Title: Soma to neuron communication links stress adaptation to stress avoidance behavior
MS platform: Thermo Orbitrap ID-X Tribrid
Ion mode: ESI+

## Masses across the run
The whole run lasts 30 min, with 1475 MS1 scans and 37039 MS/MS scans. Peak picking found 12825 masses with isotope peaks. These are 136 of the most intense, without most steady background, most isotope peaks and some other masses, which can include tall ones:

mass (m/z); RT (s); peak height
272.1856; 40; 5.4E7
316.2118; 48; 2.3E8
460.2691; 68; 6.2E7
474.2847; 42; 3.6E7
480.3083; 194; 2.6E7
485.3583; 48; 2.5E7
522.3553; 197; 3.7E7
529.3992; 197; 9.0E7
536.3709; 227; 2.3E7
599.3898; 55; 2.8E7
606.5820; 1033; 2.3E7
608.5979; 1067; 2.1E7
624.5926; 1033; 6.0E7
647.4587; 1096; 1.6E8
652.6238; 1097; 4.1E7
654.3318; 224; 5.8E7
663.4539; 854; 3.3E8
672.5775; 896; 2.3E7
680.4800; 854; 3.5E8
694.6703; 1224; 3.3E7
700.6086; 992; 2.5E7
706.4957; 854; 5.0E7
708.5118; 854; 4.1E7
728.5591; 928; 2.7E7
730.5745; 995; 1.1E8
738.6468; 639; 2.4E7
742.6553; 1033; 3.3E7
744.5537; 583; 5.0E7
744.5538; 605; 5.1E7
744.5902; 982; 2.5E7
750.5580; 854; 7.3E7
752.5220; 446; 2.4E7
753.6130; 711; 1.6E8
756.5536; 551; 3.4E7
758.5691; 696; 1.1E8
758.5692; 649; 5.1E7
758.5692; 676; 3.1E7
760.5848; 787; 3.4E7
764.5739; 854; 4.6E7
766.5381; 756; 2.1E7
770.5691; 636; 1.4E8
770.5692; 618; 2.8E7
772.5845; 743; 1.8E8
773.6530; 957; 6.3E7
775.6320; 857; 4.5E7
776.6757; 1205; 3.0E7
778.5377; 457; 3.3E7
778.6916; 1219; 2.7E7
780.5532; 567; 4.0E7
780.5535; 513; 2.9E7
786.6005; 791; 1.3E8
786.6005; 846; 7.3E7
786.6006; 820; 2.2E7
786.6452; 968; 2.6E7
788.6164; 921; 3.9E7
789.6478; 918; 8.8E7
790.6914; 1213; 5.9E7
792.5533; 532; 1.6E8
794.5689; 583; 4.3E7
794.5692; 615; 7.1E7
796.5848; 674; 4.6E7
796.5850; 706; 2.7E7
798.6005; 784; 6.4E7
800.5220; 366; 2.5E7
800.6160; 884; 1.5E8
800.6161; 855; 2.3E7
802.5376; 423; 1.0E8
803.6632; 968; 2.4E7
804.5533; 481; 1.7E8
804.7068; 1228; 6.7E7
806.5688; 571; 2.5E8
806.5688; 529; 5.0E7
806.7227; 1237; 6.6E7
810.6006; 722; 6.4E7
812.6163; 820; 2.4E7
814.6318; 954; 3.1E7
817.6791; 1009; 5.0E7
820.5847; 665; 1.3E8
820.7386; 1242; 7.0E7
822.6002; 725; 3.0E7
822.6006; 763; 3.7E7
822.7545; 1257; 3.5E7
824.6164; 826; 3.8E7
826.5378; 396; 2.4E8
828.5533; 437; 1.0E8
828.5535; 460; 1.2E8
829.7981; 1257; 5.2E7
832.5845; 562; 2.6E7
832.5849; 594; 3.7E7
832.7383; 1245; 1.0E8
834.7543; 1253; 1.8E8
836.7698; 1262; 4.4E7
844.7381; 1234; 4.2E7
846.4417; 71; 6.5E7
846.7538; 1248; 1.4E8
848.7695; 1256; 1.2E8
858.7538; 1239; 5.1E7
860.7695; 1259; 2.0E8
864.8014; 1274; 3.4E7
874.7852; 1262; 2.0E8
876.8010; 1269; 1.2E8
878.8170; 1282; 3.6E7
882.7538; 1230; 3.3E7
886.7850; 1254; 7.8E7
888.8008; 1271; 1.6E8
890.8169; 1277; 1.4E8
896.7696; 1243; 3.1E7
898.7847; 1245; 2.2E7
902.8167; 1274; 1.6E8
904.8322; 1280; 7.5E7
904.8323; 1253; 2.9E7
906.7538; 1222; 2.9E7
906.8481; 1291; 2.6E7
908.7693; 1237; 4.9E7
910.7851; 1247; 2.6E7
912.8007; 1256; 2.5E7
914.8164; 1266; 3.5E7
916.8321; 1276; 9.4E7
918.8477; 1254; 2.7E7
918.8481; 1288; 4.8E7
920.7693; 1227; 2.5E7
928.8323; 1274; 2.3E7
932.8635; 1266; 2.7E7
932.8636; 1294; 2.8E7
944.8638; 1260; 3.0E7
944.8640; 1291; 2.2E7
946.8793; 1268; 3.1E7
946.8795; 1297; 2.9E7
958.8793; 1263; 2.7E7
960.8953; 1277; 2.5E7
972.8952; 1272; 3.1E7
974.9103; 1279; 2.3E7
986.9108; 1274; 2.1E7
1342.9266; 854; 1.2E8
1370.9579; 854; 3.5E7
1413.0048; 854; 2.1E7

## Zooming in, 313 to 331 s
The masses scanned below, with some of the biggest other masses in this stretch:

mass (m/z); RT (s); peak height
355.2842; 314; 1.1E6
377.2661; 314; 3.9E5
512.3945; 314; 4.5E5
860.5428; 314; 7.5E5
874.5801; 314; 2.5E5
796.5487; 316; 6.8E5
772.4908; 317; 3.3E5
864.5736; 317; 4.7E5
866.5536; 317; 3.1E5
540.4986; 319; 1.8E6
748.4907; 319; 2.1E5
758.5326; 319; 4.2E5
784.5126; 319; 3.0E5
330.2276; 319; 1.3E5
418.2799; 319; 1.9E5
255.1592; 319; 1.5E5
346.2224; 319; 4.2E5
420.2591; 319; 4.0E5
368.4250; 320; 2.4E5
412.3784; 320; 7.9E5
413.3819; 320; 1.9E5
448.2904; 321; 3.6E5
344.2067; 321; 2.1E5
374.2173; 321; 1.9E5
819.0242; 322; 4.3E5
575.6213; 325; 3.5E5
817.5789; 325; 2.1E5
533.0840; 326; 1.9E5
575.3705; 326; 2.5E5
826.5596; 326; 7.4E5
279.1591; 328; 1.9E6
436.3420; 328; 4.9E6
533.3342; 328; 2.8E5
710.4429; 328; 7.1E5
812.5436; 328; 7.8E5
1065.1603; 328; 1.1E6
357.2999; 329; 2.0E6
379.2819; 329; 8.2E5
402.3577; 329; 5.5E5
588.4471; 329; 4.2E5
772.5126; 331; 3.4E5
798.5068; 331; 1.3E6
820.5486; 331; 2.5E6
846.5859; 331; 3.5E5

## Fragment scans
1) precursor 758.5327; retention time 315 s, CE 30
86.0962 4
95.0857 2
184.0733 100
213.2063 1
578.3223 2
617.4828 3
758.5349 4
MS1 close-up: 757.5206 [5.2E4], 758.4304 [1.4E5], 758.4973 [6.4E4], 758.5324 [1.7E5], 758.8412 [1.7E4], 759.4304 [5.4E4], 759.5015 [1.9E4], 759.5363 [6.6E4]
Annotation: Tentative composition C41H77NO9P+. The spectrum may be mixed.
Peak formulas, by exact mass: 86.0962: C5H12N+; 184.0733: C5H15NO4P+; 758.5349: C41H77NO9P+ precursor

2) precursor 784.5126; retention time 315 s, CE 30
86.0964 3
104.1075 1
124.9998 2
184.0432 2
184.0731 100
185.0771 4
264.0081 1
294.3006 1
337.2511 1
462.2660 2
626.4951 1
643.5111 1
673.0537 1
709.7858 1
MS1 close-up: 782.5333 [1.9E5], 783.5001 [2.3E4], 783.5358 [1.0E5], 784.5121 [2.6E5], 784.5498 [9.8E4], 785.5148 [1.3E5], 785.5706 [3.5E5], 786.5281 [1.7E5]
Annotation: A weak lead: PC 34:5;O2, C42H74NO10P, [M+H]+.
Peak formulas, by exact mass: 184.0731: C5H15NO4P+

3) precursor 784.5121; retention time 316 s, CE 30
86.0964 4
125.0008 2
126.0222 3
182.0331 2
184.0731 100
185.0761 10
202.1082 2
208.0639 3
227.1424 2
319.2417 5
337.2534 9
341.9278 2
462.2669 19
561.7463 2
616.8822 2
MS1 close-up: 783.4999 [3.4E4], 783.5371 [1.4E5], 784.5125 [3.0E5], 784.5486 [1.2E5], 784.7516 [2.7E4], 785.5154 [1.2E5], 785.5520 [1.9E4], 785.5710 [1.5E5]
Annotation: A weak lead: PC 34:5;O2, C42H74NO10P, [M+H]+.
Peak formulas, by exact mass: 184.0731: C5H15NO4P+; 319.2417: C24H31+

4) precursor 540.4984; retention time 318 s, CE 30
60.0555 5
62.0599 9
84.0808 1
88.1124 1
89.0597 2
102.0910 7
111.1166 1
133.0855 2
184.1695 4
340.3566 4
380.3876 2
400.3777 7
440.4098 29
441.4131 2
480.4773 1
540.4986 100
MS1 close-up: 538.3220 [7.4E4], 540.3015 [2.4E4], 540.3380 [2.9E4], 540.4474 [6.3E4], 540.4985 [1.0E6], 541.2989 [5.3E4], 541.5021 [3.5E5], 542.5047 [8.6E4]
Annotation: Tentative composition C33H66NO4+.
Peak formulas, by exact mass: 62.0599: C2H8NO+; 102.0910: C5H12NO+; 184.1695: C11H22NO+; 340.3566: C22H46NO+; 380.3876: C25H50NO+; 400.3777: C24H50NO3+; 440.4098: C27H54NO3+; 540.4986: C33H66NO4+ precursor

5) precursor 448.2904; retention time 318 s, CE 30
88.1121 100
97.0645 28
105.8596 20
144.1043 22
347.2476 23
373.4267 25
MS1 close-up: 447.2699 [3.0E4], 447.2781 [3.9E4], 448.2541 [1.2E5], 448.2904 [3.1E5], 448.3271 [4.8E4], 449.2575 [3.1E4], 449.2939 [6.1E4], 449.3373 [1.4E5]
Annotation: Fragments with one fitting formula: 97.0645 C6H9O+, 88.1121 C5H14N+. Candidate ion formulas, none certain: C22H42NO8+ 0.45.

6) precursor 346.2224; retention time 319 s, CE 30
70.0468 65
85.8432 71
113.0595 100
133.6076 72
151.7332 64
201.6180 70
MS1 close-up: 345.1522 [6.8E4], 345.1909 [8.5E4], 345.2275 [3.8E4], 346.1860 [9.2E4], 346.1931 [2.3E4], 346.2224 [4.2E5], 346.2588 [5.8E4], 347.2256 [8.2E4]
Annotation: Tentative composition C17H32NO6+. A better scan would help confirm this. Much of the strong signal is not assigned to this ion.

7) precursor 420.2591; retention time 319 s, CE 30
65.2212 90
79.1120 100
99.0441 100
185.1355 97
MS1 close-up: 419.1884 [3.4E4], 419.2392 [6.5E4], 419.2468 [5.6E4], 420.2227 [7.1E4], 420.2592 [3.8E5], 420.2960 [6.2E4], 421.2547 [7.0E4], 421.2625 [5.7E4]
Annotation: Tentative composition C20H38NO8+. A better scan would help confirm this. Much of the strong signal is not assigned to this ion.

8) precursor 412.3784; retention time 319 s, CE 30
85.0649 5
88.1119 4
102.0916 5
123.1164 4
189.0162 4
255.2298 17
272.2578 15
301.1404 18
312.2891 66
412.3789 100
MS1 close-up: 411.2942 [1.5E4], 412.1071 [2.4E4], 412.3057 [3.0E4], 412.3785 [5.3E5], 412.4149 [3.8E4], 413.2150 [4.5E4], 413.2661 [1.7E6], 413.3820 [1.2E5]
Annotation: Likely formula C25H49NO3 ([M+H]+, ion C25H50NO3+).
Peak formulas, by exact mass: 85.0649: C5H9O+; 88.1119: C5H14N+; 102.0916: C5H12NO+; 123.1164: C9H15+; 272.2578: C16H34NO2+; 312.2891: C19H38NO2+; 412.3789: C25H50NO3+ precursor
Candidates for C25H49NO3 [M+H]+, with the chance of each: CCCCCCCCCCCCCC(=O)OCCN1C(C)(C)CC(O)CC1(C)C (in silico) (0.19); not listed (0.81)

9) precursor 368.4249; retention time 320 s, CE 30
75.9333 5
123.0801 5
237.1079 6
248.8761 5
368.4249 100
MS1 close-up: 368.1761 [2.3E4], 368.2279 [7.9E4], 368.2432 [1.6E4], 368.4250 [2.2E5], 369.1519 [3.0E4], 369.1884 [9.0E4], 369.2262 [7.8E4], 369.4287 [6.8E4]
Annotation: Tentative composition C25H54N+. A better scan would help confirm this. The spectrum may be mixed.

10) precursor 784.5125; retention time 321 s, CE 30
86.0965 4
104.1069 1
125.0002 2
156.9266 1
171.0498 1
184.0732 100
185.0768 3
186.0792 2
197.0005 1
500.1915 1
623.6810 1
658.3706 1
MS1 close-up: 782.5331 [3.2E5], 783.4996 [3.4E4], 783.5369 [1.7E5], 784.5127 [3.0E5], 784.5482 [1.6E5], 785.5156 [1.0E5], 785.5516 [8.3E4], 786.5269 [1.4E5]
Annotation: A weak lead: PC 34:5;O2, C42H74NO10P, [M+H]+.
Peak formulas, by exact mass: 86.0965: C5H12N+; 184.0732: C5H15NO4P+

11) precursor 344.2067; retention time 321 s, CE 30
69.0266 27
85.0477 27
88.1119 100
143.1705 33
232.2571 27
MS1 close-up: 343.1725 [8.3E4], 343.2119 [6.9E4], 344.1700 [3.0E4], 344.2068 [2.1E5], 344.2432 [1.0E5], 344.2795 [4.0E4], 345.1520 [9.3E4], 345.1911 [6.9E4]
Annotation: Composition C17H30NO6+; not identified further. This ion alone may not settle the call. Much of the strong signal is not assigned to this ion.

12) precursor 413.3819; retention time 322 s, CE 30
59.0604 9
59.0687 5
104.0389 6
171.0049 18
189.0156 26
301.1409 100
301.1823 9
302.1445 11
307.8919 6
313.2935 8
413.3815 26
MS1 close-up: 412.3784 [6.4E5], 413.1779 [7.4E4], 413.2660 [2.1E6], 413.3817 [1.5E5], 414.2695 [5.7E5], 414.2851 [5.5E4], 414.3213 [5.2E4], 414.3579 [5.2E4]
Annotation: Tentative composition C25H50NO3+. What was isolated is the M+1 isotope of that ion. The spectrum may be mixed.

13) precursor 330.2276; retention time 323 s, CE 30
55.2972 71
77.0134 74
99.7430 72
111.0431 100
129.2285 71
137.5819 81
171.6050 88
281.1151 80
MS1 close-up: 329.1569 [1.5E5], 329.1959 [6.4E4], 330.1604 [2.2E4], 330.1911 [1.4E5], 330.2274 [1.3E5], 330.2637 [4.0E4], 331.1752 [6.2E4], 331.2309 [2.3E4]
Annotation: Tentative composition C17H32NO5+. Much of the strong signal is not assigned to this ion. The spectrum may be mixed.

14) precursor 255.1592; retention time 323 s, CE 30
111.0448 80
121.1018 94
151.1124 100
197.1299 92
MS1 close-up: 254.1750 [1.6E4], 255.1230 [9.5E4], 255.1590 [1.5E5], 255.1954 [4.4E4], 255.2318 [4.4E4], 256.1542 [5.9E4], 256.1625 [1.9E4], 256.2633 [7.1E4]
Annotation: Tentative composition C14H23O4+. A better scan would help confirm this. The spectrum may be mixed.
Peak formulas, by exact mass: 111.0448: C6H7O2+; 121.1018: C9H13+; 151.1124: C10H15O+
Candidates for C14H22O4 [M+H]+, with the chance of each: 3,10-dioxabicyclo[10.4.0]hexadecane-4,9-dione, O=C1CCCCC(=O)OCC2CCCCC2CO1 (0.06); [(2S)-5-oxo-2H-pyran-2-yl]methyl octanoate, CCCCCCCC(=O)OCC1C=CC(=O)CO1 (0.04); not listed (0.90)

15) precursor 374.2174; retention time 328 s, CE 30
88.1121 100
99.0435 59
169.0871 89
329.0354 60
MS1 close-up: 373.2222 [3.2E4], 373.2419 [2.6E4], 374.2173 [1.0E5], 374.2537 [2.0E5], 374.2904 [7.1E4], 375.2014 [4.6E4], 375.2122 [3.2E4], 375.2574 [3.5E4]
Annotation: Tentative composition C18H32NO7+. A better scan would help confirm this. The spectrum may be mixed.
Peak formulas, by exact mass: 88.1121: C5H14N+; 99.0435: C5H7O2+

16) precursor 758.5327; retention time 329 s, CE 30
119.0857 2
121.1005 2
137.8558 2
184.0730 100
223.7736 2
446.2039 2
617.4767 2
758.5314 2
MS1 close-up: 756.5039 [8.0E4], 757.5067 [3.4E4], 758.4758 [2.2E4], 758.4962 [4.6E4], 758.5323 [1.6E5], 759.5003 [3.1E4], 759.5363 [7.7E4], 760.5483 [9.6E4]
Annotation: Tentative composition C41H77NO9P+.
Peak formulas, by exact mass: 184.0730: C5H15NO4P+; 758.5314: C41H77NO9P+ precursor

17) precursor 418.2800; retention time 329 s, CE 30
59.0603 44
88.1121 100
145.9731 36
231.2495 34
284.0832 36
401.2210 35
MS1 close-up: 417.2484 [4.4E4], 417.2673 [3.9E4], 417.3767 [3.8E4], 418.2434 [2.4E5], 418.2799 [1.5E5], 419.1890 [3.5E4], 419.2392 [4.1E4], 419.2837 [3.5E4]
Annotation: Tentative composition C21H40NO7+. A better scan would help confirm this. Much of the strong signal is not assigned to this ion. The spectrum may be mixed.

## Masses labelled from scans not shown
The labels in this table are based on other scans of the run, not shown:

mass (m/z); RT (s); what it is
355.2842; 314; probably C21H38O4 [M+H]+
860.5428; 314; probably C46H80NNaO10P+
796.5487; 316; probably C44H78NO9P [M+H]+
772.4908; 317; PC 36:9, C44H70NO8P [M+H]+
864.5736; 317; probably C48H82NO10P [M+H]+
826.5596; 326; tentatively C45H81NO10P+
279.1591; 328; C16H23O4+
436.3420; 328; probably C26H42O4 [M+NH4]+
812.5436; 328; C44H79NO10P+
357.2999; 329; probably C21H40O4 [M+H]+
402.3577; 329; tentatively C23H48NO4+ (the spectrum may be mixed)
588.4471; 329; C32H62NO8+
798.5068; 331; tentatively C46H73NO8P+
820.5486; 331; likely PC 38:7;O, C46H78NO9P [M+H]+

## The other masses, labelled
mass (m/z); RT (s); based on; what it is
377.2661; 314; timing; probably [M+Na]+ of the molecule that gives 355.2842 (C21H38O4)
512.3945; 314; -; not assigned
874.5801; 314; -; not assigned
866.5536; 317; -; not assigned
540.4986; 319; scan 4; tentatively C33H66NO4+
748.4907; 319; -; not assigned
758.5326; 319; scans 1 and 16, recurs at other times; tentatively C41H77NO9P+ (the spectrum may be mixed) (perhaps background, or a peak's tail)
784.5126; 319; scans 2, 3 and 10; tentatively PC 34:5;O2, C42H74NO10P [M+H]+
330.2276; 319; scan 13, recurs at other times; tentatively C17H32NO5+ (the spectrum may be mixed) (perhaps background, or a peak's tail)
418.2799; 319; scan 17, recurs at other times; tentatively C21H40NO7+ (the spectrum may be mixed) (perhaps background, or a peak's tail)
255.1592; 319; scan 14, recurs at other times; tentatively C14H23O4+ (the spectrum may be mixed) (perhaps background, or a peak's tail)
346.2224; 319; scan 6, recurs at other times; tentatively C17H32NO6+ (the spectrum may be mixed) (perhaps background, or a peak's tail)
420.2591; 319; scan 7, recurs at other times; tentatively C20H38NO8+ (the spectrum may be mixed) (perhaps background, or a peak's tail)
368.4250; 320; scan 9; tentatively C25H54N+ (the spectrum may be mixed)
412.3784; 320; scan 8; probably C25H49NO3 [M+H]+
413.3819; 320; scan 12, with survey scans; probably an isotope peak of 412.3784
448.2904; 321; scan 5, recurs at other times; not assigned (perhaps background, or a peak's tail)
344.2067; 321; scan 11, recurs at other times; probably C17H30NO6+ (the spectrum may be mixed) (perhaps background, or a peak's tail)
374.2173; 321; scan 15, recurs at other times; tentatively C18H32NO7+ (the spectrum may be mixed) (perhaps background, or a peak's tail)
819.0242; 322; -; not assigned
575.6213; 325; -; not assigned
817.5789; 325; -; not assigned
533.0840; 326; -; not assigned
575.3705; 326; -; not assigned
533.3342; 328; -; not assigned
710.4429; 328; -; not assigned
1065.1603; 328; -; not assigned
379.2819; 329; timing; probably [M+Na]+ of the molecule that gives 357.2999 (C21H40O4)
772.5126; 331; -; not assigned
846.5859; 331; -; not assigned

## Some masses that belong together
- At 314 s, 2 masses probably come from one molecule, C21H38O4: 355.2842 [M+H]+ and 377.2661 [M+Na]+.
- At 329 s, 2 masses probably come from one molecule, C21H40O4: 357.2999 [M+H]+ and 379.2819 [M+Na]+.